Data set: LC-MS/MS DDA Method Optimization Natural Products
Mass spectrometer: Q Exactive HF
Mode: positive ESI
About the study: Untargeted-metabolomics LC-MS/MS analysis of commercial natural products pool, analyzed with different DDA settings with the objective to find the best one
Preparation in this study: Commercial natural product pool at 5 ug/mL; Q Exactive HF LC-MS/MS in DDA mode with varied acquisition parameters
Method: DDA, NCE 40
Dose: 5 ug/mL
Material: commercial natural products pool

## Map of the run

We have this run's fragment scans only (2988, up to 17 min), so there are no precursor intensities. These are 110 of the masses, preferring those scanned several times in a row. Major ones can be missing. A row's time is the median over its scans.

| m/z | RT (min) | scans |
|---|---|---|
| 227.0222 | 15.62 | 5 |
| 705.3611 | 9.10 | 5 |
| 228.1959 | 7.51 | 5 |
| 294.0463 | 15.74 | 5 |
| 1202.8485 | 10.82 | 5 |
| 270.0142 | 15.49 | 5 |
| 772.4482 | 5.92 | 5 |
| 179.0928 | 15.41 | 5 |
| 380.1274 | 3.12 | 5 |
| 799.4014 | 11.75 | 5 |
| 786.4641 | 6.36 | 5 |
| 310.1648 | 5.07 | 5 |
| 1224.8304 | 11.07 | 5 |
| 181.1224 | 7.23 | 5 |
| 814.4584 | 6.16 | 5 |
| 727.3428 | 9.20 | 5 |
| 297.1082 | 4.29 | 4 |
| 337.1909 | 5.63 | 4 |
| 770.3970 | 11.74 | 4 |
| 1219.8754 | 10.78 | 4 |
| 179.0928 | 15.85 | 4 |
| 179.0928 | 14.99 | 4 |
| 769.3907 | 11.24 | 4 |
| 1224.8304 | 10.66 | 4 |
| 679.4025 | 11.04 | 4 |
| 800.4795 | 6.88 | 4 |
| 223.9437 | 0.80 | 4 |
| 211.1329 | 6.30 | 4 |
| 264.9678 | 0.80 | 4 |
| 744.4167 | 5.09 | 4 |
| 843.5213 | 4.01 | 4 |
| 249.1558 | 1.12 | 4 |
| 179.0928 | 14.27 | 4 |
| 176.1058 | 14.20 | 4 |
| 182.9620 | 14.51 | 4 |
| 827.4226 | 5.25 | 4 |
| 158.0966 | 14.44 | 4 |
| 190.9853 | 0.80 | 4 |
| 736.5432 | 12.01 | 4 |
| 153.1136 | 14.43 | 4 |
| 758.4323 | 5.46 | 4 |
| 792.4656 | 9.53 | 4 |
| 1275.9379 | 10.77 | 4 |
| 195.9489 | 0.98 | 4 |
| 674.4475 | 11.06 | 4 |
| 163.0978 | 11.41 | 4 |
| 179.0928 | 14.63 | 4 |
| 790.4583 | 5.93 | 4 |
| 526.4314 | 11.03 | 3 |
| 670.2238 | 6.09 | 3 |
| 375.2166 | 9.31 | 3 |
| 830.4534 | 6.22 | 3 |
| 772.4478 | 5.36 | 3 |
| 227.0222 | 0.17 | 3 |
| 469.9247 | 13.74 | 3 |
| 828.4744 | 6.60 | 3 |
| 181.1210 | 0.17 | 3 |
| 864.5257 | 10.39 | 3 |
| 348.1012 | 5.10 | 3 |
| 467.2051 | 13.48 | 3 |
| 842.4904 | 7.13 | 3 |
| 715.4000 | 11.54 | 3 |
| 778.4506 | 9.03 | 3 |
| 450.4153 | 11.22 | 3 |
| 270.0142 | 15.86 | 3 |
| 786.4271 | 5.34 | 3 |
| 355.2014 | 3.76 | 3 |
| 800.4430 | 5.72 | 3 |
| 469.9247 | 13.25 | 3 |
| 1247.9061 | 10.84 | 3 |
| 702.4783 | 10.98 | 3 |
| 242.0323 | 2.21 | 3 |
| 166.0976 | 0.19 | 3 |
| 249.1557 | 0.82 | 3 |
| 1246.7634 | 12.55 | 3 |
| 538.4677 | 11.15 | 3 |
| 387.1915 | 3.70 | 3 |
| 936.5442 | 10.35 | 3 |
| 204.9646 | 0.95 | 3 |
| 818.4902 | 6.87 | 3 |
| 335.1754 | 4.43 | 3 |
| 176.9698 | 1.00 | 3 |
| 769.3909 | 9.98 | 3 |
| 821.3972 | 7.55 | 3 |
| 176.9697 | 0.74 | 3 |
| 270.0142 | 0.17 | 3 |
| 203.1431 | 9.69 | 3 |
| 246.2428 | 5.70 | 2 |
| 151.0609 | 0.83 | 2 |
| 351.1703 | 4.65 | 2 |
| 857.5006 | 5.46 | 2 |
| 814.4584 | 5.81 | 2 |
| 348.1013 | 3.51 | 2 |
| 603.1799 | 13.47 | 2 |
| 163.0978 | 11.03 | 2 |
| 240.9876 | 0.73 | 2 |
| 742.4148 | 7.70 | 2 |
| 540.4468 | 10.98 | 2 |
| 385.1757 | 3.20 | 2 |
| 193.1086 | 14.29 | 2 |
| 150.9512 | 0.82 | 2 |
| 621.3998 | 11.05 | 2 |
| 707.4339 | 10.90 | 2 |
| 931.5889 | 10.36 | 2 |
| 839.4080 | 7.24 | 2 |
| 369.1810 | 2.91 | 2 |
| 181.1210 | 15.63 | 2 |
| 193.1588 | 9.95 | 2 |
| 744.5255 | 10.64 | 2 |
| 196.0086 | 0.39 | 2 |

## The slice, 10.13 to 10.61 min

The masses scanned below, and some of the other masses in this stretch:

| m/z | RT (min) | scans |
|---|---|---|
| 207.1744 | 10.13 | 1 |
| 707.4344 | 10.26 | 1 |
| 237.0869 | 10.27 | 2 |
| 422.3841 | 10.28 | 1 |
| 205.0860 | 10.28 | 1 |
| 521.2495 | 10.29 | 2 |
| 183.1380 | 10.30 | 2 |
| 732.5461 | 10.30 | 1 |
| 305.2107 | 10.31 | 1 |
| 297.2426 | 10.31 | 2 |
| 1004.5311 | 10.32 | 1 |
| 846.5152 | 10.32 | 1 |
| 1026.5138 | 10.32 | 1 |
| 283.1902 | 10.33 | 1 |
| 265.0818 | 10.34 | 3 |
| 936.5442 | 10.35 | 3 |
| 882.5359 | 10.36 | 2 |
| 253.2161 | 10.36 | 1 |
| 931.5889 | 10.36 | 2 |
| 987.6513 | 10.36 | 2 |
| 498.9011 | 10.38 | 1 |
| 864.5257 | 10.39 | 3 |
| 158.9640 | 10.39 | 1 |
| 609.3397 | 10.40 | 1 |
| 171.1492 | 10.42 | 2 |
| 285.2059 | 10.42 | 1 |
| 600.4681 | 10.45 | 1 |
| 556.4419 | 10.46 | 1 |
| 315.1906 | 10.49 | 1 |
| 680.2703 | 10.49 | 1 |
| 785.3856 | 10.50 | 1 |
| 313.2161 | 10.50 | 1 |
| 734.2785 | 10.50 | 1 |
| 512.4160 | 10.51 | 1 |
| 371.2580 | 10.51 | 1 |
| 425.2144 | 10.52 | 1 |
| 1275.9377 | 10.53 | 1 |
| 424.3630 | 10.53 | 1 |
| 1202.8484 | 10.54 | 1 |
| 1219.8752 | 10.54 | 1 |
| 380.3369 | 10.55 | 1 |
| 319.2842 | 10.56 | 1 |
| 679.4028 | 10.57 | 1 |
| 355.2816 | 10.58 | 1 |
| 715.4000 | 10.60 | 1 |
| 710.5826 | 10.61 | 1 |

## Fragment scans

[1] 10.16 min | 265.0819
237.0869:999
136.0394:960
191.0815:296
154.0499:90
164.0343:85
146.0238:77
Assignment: Composition C12H13N2O5+; not identified further. May be an in-source fragment.
Assigned peaks:
- 237.0869 = C11H13N2O4+ (loss of CO)
- 191.0815 = C10H11N2O2+ (loss of C2H2O3)
- 164.0343 = C8H6NO3+
- 154.0499 = C7H8NO3+
- 136.0394 = C7H6NO2+

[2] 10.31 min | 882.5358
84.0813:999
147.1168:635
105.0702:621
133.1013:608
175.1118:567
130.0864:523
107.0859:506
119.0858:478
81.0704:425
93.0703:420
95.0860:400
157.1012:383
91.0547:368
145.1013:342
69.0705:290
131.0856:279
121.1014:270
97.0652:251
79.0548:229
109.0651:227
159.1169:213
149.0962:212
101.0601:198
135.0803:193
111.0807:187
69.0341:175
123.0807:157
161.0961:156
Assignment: Tentative composition C50H76NO12+.
Candidates, with the chance of each:
- COC1CC(CC(C)C2CC(=O)C(C)=CC(C)C(O)C(OC)C(=O)C(C)CC(C)C=CC=CC=C(C)C(O)CC3CCC(C)C(O)(O3)C(=O)C(=O)N3CCCCC3C(=O)O2)CCC1O as [M+H-H2O]+, p=18%
- COC1CC(CC(C)C2CC(=O)C(C)C=C(C)C(O)C(OC)C(=O)C(C)CC(C)C=CC=CC=C(C)C=CC3CCC(C)C(O)(O3)C(=O)C(=O)N3CCCCC3C(=O)O2)CCC1O as [M+H]+, p=5%
- 41-O-demethylrapamycin, COC1CC2CCC(C)C(O)(O2)C(=O)C(=O)N2CCCCC2C(=O)OC(C(C)CC2CCC(O)C(O)C2)CC(=O)C(C)C=C(C)C(O)C(OC)C(=O)C(C)CC(C)C=CC=CC=C1C as [M+H-H2O]+, p=3%
- other, p=74%
Assigned peaks:
- 175.1118 = C12H15O+
- 161.0961 = C11H13O+
- 159.1169 = C12H15+
- 157.1012 = C12H13+
- 149.0962 = C10H13O+
- 147.1168 = C11H15+
- 145.1013 = C11H13+
- 135.0803 = C9H11O+
- 133.1013 = C10H13+
- 131.0856 = C10H11+
- 130.0864 = C6H12NO2+
- 123.0807 = C8H11O+
- 121.1014 = C9H13+
- 119.0858 = C9H11+
- 111.0807 = C7H11O+
- 109.0651 = C7H9O+
- 107.0859 = C8H11+
- 105.0702 = C8H9+
- 101.0601 = C5H9O2+
- 97.0652 = C6H9O+
- 95.0860 = C7H11+
- 93.0703 = C7H9+
- 91.0547 = C7H7+
- 84.0813 = C5H10N+
- 81.0704 = C6H9+
- 79.0548 = C6H7+
- 69.0705 = C5H9+
- 69.0341 = C4H5O+

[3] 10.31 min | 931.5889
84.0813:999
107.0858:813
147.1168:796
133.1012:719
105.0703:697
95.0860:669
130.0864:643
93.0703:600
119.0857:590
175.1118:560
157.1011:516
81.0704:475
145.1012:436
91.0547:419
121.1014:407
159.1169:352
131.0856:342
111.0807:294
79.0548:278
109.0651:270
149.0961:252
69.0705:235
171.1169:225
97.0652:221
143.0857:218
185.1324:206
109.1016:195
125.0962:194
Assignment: [M+NH4]+ of C51H79NO13, probably Rapamycin, COC1CC2CCC(C)C(O)(O2)C(=O)C(=O)N2CCCCC2C(=O)OC(C(C)CC2CCC(O)C(OC)C2)CC(=O)C(C)C=C(C)C(O)C(OC)C(=O)C(C)CC(C)C=CC=CC=C1C. Class: Peptidomimetics.
Candidates for C51H79NO13 [M+NH4]+, with the chance of each:
- Rapamycin, COC1CC2CCC(C)C(O)(O2)C(=O)C(=O)N2CCCCC2C(=O)OC(C(C)CC2CCC(O)C(OC)C2)CC(=O)C(C)C=C(C)C(O)C(OC)C(=O)C(C)CC(C)C=CC=CC=C1C, p=78%
- Seco Rapamycin, COC(CC1CCC(C)C(O)(C(=O)C(=O)N2CCCCC2C(=O)O)O1)C(C)=CC=CC=CC(C)CC(C)C(=O)C(OC)C(O)C(C)=CC(C)C(=O)C=CC(C)CC1CCC(O)C(OC)C1, p=4%
- other, p=18%
Assigned peaks:
- 185.1324 = C14H17+
- 175.1118 = C12H15O+
- 171.1169 = C13H15+
- 159.1169 = C12H15+
- 157.1011 = C12H13+
- 149.0961 = C10H13O+
- 147.1168 = C11H15+
- 145.1012 = C11H13+
- 143.0857 = C11H11+
- 133.1012 = C10H13+
- 131.0856 = C10H11+
- 130.0864 = C6H12NO2+
- 125.0962 = C8H13O+
- 121.1014 = C9H13+
- 119.0857 = C9H11+
- 111.0807 = C7H11O+
- 109.1016 = C8H13+
- 109.0651 = C7H9O+
- 107.0858 = C8H11+
- 105.0703 = C8H9+
- 97.0652 = C6H9O+
- 95.0860 = C7H11+
- 93.0703 = C7H9+
- 91.0547 = C7H7+
- 84.0813 = C5H10N+ tetrahydropyridinium (piperidine type)
- 81.0704 = C6H9+
- 79.0548 = C6H7+
- 69.0705 = C5H9+

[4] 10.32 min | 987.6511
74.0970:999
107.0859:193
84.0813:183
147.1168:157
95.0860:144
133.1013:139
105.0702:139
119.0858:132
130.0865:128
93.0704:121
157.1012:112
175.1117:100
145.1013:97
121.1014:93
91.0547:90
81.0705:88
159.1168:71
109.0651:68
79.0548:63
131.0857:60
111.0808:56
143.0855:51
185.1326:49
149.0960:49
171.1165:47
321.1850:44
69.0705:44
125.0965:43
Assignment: [M+NH4]+ of C55H87NO13; a weak lead is CCOC1CCC(CC(C)C2CC(=O)C(C)C=C(C)C(OCC)C(OC)C(=O)C(C)CC(C)C=CC=CC=C(C)C(OC)CC3CCC(C)C(O)(O3)C(=O)C(=O)N3CCCCC3C(=O)O2)CC1OC or something close to it.
Candidates for C55H87NO13 [M+NH4]+, with the chance of each:
- CCCCOC1CCC(CC(C)C2CC(=O)C(C)C=C(C)C(O)C(OC)C(=O)C(C)CC(C)C=CC=CC=C(C)C(OC)CC3CCC(C)C(O)(O3)C(=O)C(=O)N3CCCCC3C(=O)O2)CC1OC, p=6%
- CCOC1CCC(CC(C)C2CC(=O)C(C)C=C(C)C(OCC)C(OC)C(=O)C(C)CC(C)C=CC=CC=C(C)C(OC)CC3CCC(C)C(O)(O3)C(=O)C(=O)N3CCCCC3C(=O)O2)CC1OC, p=6%
- C=C1C(C)CC(C)C=CC=CC=C(C)C(OC)CC2CCC(C)C(O)(O2)C(=O)C(=O)N2CCCCC2C(=O)OC(C(C)CC2CCC(OCCOC)C(OC)C2)CC(=O)C(C)C=C(C)C(O)C1OC, p=5%
- CCCOC1CCC(CC(C)C2CC(=O)C(C)C=C(C)C(OC)C(OC)C(=O)C(C)CC(C)C=CC=CC=C(C)C(OC)CC3CCC(C)C(O)(O3)C(=O)C(=O)N3CCCCC3C(=O)O2)CC1OC, p=4%
- other, p=79%
Assigned peaks:
- 321.1850 = C22H25O2+
- 185.1326 = C14H17+
- 175.1117 = C12H15O+
- 171.1165 = C13H15+
- 159.1168 = C12H15+
- 157.1012 = C12H13+
- 149.0960 = C10H13O+
- 147.1168 = C11H15+
- 145.1013 = C11H13+
- 143.0855 = C11H11+
- 133.1013 = C10H13+
- 131.0857 = C10H11+
- 130.0865 = C6H12NO2+
- 125.0965 = C8H13O+
- 121.1014 = C9H13+
- 119.0858 = C9H11+
- 111.0808 = C7H11O+
- 109.0651 = C7H9O+
- 107.0859 = C8H11+
- 105.0702 = C8H9+
- 95.0860 = C7H11+
- 93.0704 = C7H9+
- 91.0547 = C7H7+
- 84.0813 = C5H10N+
- 81.0705 = C6H9+
- 79.0548 = C6H7+
- 74.0970 = C4H12N+
- 69.0705 = C5H9+

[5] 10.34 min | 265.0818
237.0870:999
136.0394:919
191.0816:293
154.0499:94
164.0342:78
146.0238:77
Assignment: Composition C12H13N2O5+; not identified further. May be an in-source fragment.
Assigned peaks:
- 237.0870 = C11H13N2O4+ (loss of CO)
- 191.0816 = C10H11N2O2+ (loss of C2H2O3)
- 164.0342 = C8H6NO3+
- 154.0499 = C7H8NO3+
- 136.0394 = C7H6NO2+

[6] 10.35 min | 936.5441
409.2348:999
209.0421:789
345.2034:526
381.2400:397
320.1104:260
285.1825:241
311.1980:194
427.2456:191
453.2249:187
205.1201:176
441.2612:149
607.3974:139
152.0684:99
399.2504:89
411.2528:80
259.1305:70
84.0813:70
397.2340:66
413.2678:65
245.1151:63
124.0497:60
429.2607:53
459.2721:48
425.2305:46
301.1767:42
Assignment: Appears at about the same time as scan 3, and the two masses fit one molecule, C51H79NO13, as [M+NH4]+ there and [M+Na]+ here. [M+Na]+ of C51H79NO13; best candidate, uncertain: Rapamycin, COC1CC2CCC(C)C(O)(O2)C(=O)C(=O)N2CCCCC2C(=O)OC(C(C)CC2CCC(O)C(OC)C2)CC(=O)C(C)C=C(C)C(O)C(OC)C(=O)C(C)CC(C)C=CC=CC=C1C.
Candidates for C51H79NO13 [M+Na]+, with the chance of each:
- Rapamycin, COC1CC2CCC(C)C(O)(O2)C(=O)C(=O)N2CCCCC2C(=O)OC(C(C)CC2CCC(O)C(OC)C2)CC(=O)C(C)C=C(C)C(O)C(OC)C(=O)C(C)CC(C)C=CC=CC=C1C, p=69%
- COC1CC2CCC(C)C(OC)(O2)C(=O)C(=O)N2CCCCC2C(=O)OC(C(C)CC2CCC(O)C(OC)C2)CC(=O)C(C)C=C(C)C(O)C(OC)C(=O)C(C)CCC=CC=CC=C1C, p=4%
- COC1CC2CCC(C)C(O)(O2)C(=O)C(=O)N2CCCCC2C(=O)OC(C(C)CC2CCC(O)C(CO)C2)CC(=O)C(C)=CC(C)C(O)C(OC)C(=O)C(C)CC(C)C=CC=CC=C1C, p=3%
- other, p=24%
Assigned peaks:
- 607.3974 = C36H56NaO6+
- 459.2721 = C25H40NaO6+
- 453.2249 = C25H34NaO6+
- 441.2612 = C25H38NaO5+
- 429.2607 = C24H38NaO5+
- 427.2456 = C24H36NaO5+
- 425.2305 = C24H34NaO5+
- 413.2678 = C24H38NaO4+
- 411.2528 = C26H35O4+
- 409.2348 = C24H34NaO4+
- 399.2504 = C23H36NaO4+
- 381.2400 = C23H34NaO3+
- 345.2034 = C19H30NaO4+
- 320.1104 = C14H19NNaO6+
- 311.1980 = C19H28NaO2+
- 285.1825 = C17H26NaO2+
- 259.1305 = C14H20NaO3+
- 245.1151 = C13H18NaO3+
- 209.0421 = C8H10NaO5+
- 205.1201 = C11H18NaO2+
- 152.0684 = C6H11NNaO2+
- 84.0813 = C5H10N+

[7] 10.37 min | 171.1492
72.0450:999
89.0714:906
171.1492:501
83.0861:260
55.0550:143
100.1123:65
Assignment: Ion C9H19N2O+, likely [M+H]+ of C9H18N2O; structure open.
Candidates for C9H18N2O [M+H]+, with the chance of each:
- 3-Cyclohexyl-1,1-dimethylurea, CN(C)C(=O)NC1CCCCC1, p=15%
- other, p=85%
Assigned peaks:
- 171.1492 = C9H19N2O+ precursor
- 100.1123 = C6H14N+ (loss of C3H5NO)
- 89.0714 = C3H9N2O+ (loss of C6H10)
- 83.0861 = C6H11+ (loss of C3H8N2O)
- 72.0450 = C3H6NO+ (loss of C6H13N)
- 55.0550 = C4H7+

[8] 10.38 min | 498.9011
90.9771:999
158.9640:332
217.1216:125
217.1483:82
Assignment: Likely salt cluster ion.

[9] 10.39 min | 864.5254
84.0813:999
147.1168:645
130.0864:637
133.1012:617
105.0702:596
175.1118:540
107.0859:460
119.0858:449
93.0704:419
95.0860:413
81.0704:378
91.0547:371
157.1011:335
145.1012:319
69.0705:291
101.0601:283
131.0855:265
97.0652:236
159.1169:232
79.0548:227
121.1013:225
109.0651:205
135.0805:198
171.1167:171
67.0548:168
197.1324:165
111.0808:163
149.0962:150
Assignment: Tentative composition C50H74NO11+.
Candidates for C50H77NO13 [M+H-2H2O]+, with the chance of each:
- COC1CC(CC(C)C2CC(=O)C(C)C=C(C)C(O)C(OC)C(=O)C(C)CC(C)C=CC=CC=C(C)C(O)CC3CCC(C)C(O)(O3)C(=O)C(=O)N3CCCCC3C(=O)O2)CCC1O, p=17%
- 41-O-demethylrapamycin, COC1CC2CCC(C)C(O)(O2)C(=O)C(=O)N2CCCCC2C(=O)OC(C(C)CC2CCC(O)C(O)C2)CC(=O)C(C)C=C(C)C(O)C(OC)C(=O)C(C)CC(C)C=CC=CC=C1C, p=3%
- other, p=80%
Assigned peaks:
- 197.1324 = C15H17+
- 175.1118 = C12H15O+
- 171.1167 = C13H15+
- 159.1169 = C12H15+
- 157.1011 = C12H13+
- 149.0962 = C10H13O+
- 147.1168 = C11H15+
- 145.1012 = C11H13+
- 135.0805 = C9H11O+
- 133.1012 = C10H13+
- 131.0855 = C10H11+
- 130.0864 = C6H12NO2+
- 121.1013 = C9H13+
- 119.0858 = C9H11+
- 111.0808 = C7H11O+
- 109.0651 = C7H9O+
- 107.0859 = C8H11+
- 105.0702 = C8H9+
- 101.0601 = C5H9O2+
- 97.0652 = C6H9O+
- 95.0860 = C7H11+
- 93.0704 = C7H9+
- 91.0547 = C7H7+
- 84.0813 = C5H10N+
- 81.0704 = C6H9+
- 79.0548 = C6H7+
- 69.0705 = C5H9+
- 67.0548 = C5H7+

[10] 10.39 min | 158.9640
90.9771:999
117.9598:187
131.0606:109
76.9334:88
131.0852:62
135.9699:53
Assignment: Likely salt cluster ion.

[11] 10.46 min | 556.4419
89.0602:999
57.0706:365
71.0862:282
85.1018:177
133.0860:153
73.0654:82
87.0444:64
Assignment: Likely Octaethylene glycol monododecyl ether, CCCCCCCCCCCCOCCOCCOCCOCCOCCOCCOCCOCCO or a close isomer (C28H58O9, [M+NH4]+). Class: Organooxygen compounds.
Assigned peaks:
- 133.0860 = C6H13O3+
- 89.0602 = C4H9O2+
- 87.0444 = C4H7O2+
- 85.1018 = C6H13+
- 73.0654 = C4H9O+
- 71.0862 = C5H11+
- 57.0706 = C4H9+

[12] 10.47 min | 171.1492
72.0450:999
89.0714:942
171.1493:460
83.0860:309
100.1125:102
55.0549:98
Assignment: Ion C9H19N2O+, likely [M+H]+ of C9H18N2O; structure open.
Candidates for C9H18N2O [M+H]+, with the chance of each:
- 3-Cyclohexyl-1,1-dimethylurea, CN(C)C(=O)NC1CCCCC1, p=15%
- other, p=85%
Assigned peaks:
- 171.1493 = C9H19N2O+ precursor
- 100.1125 = C6H14N+ (loss of C3H5NO)
- 89.0714 = C3H9N2O+ (loss of C6H10)
- 83.0860 = C6H11+ (loss of C3H8N2O)
- 72.0450 = C3H6NO+ (loss of C6H13N)
- 55.0549 = C4H7+

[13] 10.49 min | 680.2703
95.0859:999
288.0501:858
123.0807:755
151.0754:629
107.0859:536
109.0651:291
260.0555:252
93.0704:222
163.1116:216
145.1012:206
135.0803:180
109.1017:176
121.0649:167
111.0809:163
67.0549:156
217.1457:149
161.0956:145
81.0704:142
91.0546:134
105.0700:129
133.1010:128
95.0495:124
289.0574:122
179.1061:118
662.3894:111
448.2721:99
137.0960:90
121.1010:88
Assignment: Ion C36H42NO12+, likely [M+H]+ of C36H41NO12; structure open.
Assigned peaks:
- 288.0501 = C14H10NO6+
- 260.0555 = C13H10NO5+
- 217.1457 = C14H19NO+•
- 179.1061 = C11H15O2+
- 163.1116 = C11H15O+
- 161.0956 = C11H13O+
- 151.0754 = C9H11O2+
- 145.1012 = C11H13+
- 137.0960 = C9H13O+
- 135.0803 = C9H11O+
- 133.1010 = C10H13+
- 123.0807 = C8H11O+
- 121.1010 = C9H13+
- 121.0649 = C8H9O+
- 111.0809 = C7H11O+
- 109.1017 = C8H13+
- 109.0651 = C7H9O+
- 107.0859 = C8H11+
- 105.0700 = C8H9+
- 95.0859 = C7H11+
- 95.0495 = C6H7O+
- 93.0704 = C7H9+
- 91.0546 = C7H7+
- 81.0704 = C6H9+
- 67.0549 = C5H7+

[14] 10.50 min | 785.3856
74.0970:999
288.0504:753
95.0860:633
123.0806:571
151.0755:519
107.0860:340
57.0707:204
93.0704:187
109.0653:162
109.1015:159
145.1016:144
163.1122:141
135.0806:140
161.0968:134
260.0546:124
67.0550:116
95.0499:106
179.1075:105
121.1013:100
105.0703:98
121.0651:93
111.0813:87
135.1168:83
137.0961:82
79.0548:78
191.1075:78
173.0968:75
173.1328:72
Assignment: Tentative composition C41H57N2O13+.
Assigned peaks:
- 288.0504 = C14H10NO6+
- 191.1075 = C12H15O2+
- 179.1075 = C11H15O2+
- 173.1328 = C13H17+
- 173.0968 = C12H13O+
- 163.1122 = C11H15O+
- 161.0968 = C11H13O+
- 151.0755 = C9H11O2+
- 145.1016 = C11H13+
- 137.0961 = C9H13O+
- 135.1168 = C10H15+
- 135.0806 = C9H11O+
- 123.0806 = C8H11O+
- 121.1013 = C9H13+
- 121.0651 = C8H9O+
- 111.0813 = C7H11O+
- 109.1015 = C8H13+
- 109.0653 = C7H9O+
- 107.0860 = C8H11+
- 105.0703 = C8H9+
- 95.0860 = C7H11+
- 95.0499 = C6H7O+
- 93.0704 = C7H9+
- 79.0548 = C6H7+
- 74.0970 = C4H12N+
- 67.0550 = C5H7+
- 57.0707 = C4H9+

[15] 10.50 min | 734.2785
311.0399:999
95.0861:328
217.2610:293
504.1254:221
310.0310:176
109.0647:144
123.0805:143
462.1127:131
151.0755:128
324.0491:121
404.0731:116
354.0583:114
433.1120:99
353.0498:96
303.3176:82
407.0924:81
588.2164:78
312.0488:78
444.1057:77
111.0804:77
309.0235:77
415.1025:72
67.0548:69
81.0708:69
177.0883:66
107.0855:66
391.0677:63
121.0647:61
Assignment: Ion C37H45NNaO13+, likely [M+Na]+ of C37H45NO13; structure open. This scan alone may not settle the call.
Candidates for C37H45NO13 [M+Na]+, with the chance of each:
- 3-hydroxyrifamycin S, COC1C=COC2(C)Oc3c(C)c(O)c4c(c3C2=O)C(=O)C(=O)C(=C4O)NC(=O)C(C)=CC=CC(C)C(O)C(C)C(O)C(C)C(OC(C)=O)C1C, p=8%
- Rifamorpholine A, COC1C=COC2(C)Oc3c(C)c(O)c4c5c(c(O)c(O)c4c3C2=O)N=C(O)C(C)(C=CC=C(C)C(O)C(C)C(O)C(C)C(OC(C)=O)C1C)O5, p=6%
- COC1C=COC2(C)Oc3cc(O)c4c(O)c(c(C=O)c(O)c4c3C2=O)NC(=O)C(C)=CC=CC(C)C(O)C(C)C(O)C(C)C(OC(C)=O)C1C, p=3%
- other, p=83%
Assigned peaks:
- 462.1127 = C20H23NaO11+•
- 444.1057 = C23H19NNaO7+
- 433.1120 = C19H22NaO10+
- 415.1025 = C21H19O9+
- 404.0731 = C19H16O10+•
- 354.0583 = C16H13NNaO7+
- 353.0498 = C15H13O10+
- 324.0491 = C15H11NNaO6+
- 312.0488 = C14H11NNaO6+
- 311.0399 = C13H11O9+
- 177.0883 = C9H14NaO2+
- 151.0755 = C9H11O2+
- 123.0805 = C8H11O+
- 121.0647 = C8H9O+
- 111.0804 = C7H11O+
- 109.0647 = C7H9O+
- 107.0855 = C8H11+
- 95.0861 = C7H11+
- 81.0708 = C6H9+
- 67.0548 = C5H7+

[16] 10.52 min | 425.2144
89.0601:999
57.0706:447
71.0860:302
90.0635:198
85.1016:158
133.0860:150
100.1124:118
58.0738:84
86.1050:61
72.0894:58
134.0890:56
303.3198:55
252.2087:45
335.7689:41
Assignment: Low-mass fragments fit 133.0860 C6H13O3+, 100.1124 C6H14N+, 89.0601 C4H9O2+, 85.1016 C6H13+, 71.0860 C5H11+.

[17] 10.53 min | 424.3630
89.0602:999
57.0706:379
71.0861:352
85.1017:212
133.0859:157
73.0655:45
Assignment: [M+NH4]+ of C22H46O6; a weak lead is Laureth-5, CCCCCCCCCCCCOCCOCCOCCOCCOCCO or something close to it. Class: Organooxygen compounds.
Assigned peaks:
- 85.1017 = C6H13+
- 73.0655 = C4H9O+
- 71.0861 = C5H11+
- 57.0706 = C4H9+

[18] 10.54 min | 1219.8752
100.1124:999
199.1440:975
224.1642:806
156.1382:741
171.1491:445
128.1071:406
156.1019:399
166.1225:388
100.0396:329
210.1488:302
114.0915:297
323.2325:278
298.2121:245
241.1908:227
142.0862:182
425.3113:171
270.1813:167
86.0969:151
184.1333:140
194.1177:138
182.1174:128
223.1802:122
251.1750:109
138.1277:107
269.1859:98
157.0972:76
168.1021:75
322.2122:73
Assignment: Ion C62H115N12O12+, likely [M+NH4]+ of C62H111N11O12; structure open. Class: Peptidomimetics.
Assigned peaks:
- 323.2325 = C18H31N2O3+
- 322.2122 = C17H28N3O3+
- 298.2121 = C15H28N3O3+
- 270.1813 = C13H24N3O3+
- 269.1859 = C14H25N2O3+
- 251.1750 = C14H23N2O2+
- 241.1908 = C13H25N2O2+
- 224.1642 = C13H22NO2+
- 223.1802 = C13H23N2O+
- 210.1488 = C12H20NO2+
- 199.1440 = C10H19N2O2+
- 194.1177 = C11H16NO2+
- 184.1333 = C10H18NO2+
- 182.1174 = C10H16NO2+
- 171.1491 = C9H19N2O+
- 168.1021 = C9H14NO2+
- 166.1225 = C10H16NO+
- 157.0972 = C7H13N2O2+
- 156.1382 = C9H18NO+
- 156.1019 = C8H14NO2+
- 142.0862 = C7H12NO2+
- 138.1277 = C9H16N+
- 128.1071 = C7H14NO+
- 114.0915 = C6H12NO+
- 100.1124 = C6H14N+
- 100.0396 = C4H6NO2+
- 86.0969 = C5H12N+

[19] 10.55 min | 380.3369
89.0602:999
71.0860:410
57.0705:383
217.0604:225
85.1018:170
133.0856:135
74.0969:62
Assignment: Likely 3,6,9,12-Tetraoxatetracosan-1-ol, CCCCCCCCCCCCOCCOCCOCCOCCO or a close isomer (C20H42O5, [M+NH4]+).
Assigned peaks:
- 85.1018 = C6H13+
- 71.0860 = C5H11+
- 57.0705 = C4H9+

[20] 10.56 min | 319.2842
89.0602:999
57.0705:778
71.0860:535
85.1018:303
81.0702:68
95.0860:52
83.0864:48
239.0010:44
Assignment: Likely Triethylene Glycol Monododecyl Ether, CCCCCCCCCCCCOCCOCCOCCO or a close isomer (C18H38O4, [M+H]+). Class: Organooxygen compounds.
Assigned peaks:
- 95.0860 = C7H11+
- 85.1018 = C6H13+
- 83.0864 = C6H11+
- 81.0702 = C6H9+
- 71.0860 = C5H11+
- 57.0705 = C4H9+

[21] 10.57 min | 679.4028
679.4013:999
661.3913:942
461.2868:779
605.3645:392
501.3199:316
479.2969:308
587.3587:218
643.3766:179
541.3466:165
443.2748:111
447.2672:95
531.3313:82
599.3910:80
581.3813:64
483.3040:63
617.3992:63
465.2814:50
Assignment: [M+Na]+ of C35H60O11; a weak lead is CCC1(C2OC(C3OC(O)(CO)C(C)CC3C)CC2C)CCC(C2(C)CCC3(CC(O)C(C)C(C(C)C(O)C(C)C(=O)O)O3)O2)O1 or something close to it.
Candidates for C35H60O11 [M+Na]+, with the chance of each:
- CCC1(C2OC(C3OC(O)(CO)C(C)CC3C)CC2C)CCC(C2(C)CCC3(CC(O)C(C)C(C(C)C(O)C(C)C(=O)O)O3)O2)O1, p=34%
- CCC1(C2OC(C3OC(O)(CO)C(C)CC3C)CC2C)CCC(C2(C)CCC3(CC(O)C(C)C(C(C)C(O)CCC(=O)O)O3)O2)O1, p=4%
- CCC1(C2CCC(C)(C3OC(C4OC(O)(CO)C(C)CC4C)CC3C)O2)CCC2(CC(O)C(C)C(C(C)C(O)C(C)C(=O)O)O2)O1 (in silico), p=4%
- Monensin B, COC(C(C)C(=O)O)C(C)C1OC2(CCC(C)(C3CCC(C)(C4OC(C5OC(O)(CO)C(C)CC5C)CC4C)O3)O2)CC(O)C1C, p=4%
- other, p=54%
Assigned peaks:
- 679.4013 = C35H60NaO11+ precursor
- 661.3913 = C35H58NaO10+ (loss of H2O)
- 599.3910 = C34H56NaO7+ (loss of CH4O4)
- 587.3587 = C34H51O8+
- 531.3313 = C29H48NaO7+
- 501.3199 = C28H46NaO6+
- 461.2868 = C25H42NaO6+

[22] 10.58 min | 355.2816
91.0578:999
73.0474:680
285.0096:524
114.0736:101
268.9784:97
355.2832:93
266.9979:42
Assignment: Likely siloxane background ion. This scan alone may not settle the call.

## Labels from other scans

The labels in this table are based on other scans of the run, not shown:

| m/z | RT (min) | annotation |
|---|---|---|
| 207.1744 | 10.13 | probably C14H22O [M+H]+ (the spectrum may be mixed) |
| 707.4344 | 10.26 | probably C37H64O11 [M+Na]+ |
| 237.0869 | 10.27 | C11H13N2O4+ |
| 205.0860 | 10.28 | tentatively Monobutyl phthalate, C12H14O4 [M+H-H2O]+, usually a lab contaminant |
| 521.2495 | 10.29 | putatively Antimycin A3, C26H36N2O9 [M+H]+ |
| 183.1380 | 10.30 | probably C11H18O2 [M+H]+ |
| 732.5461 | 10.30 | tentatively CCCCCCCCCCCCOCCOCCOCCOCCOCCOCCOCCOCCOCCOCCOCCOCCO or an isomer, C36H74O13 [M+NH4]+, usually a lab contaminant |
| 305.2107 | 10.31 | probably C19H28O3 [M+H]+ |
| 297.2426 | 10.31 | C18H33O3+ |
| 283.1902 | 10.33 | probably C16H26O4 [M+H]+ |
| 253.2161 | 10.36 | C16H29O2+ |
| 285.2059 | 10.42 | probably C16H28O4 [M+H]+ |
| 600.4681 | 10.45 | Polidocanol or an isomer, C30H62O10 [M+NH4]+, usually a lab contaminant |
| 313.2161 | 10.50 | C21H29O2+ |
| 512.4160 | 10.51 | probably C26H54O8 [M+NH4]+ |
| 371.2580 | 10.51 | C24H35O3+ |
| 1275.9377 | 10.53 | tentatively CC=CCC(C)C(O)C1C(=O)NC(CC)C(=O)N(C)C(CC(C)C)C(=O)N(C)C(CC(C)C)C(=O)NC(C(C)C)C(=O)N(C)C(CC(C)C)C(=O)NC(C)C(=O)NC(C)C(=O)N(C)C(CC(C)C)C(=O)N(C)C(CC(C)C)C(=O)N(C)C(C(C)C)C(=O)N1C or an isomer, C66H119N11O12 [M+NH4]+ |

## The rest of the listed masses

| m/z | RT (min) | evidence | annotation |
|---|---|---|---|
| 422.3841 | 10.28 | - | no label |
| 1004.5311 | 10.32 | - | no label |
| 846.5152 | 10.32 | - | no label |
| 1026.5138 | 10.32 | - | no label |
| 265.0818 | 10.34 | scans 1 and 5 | C12H13N2O5+ |
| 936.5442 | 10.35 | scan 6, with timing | probably [M+Na]+ of the molecule that gives 931.5889 (likely Rapamycin) |
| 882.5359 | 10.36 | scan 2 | tentatively C50H76NO12+ |
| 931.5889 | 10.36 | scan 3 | likely Rapamycin, C51H79NO13 [M+NH4]+ |
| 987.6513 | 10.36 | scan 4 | tentatively CCOC1CCC(CC(C)C2CC(=O)C(C)C=C(C)C(OCC)C(OC)C(=O)C(C)CC(C)C=CC=CC=C(C)C(OC)CC3CCC(C)C(O)(O3)C(=O)C(=O)N3CCCCC3C(=O)O2)CC1OC or an isomer, C55H87NO13 [M+NH4]+ |
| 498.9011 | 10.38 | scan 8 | probably a salt cluster ion |
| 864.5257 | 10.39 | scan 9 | tentatively C50H74NO11+ |
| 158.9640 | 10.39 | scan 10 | probably a salt cluster ion |
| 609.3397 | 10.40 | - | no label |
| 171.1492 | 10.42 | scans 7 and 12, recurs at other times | probably C9H18N2O [M+H]+ (perhaps background, or a peak's tail) |
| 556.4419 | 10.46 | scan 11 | likely Octaethylene glycol monododecyl ether or an isomer, C28H58O9 [M+NH4]+, usually a lab contaminant |
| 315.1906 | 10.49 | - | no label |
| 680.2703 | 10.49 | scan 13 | probably C36H41NO12 [M+H]+ |
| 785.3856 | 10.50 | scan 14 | tentatively C41H57N2O13+ |
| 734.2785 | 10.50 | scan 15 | probably C37H45NO13 [M+Na]+ |
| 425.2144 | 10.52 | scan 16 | no label |
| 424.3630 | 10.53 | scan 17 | tentatively Laureth-5 or an isomer, C22H46O6 [M+NH4]+, usually a lab contaminant |
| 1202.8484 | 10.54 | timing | probably [M+H]+ of the molecule that gives 1219.8752 (C62H111N11O12) |
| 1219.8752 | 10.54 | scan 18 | probably C62H111N11O12 [M+NH4]+ |
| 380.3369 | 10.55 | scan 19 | likely 3,6,9,12-Tetraoxatetracosan-1-ol or an isomer, C20H42O5 [M+NH4]+, usually a lab contaminant |
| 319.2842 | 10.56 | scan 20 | likely Triethylene Glycol Monododecyl Ether or an isomer, C18H38O4 [M+H]+, usually a lab contaminant |
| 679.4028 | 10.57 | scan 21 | tentatively CCC1(C2OC(C3OC(O)(CO)C(C)CC3C)CC2C)CCC(C2(C)CCC3(CC(O)C(C)C(C(C)C(O)C(C)C(=O)O)O3)O2)O1 or an isomer, C35H60O11 [M+Na]+ |
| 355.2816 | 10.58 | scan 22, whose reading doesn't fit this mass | no label |
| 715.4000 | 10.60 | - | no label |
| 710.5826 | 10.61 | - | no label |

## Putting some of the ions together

- At 10.36 min, 2 masses probably come from one molecule, likely Rapamycin (C51H79NO13): 931.5889 [M+NH4]+ and 936.5442 [M+Na]+.
- At 10.54 min, 2 masses probably come from one molecule, C62H111N11O12: 1219.8752 [M+NH4]+ and 1202.8484 [M+H]+.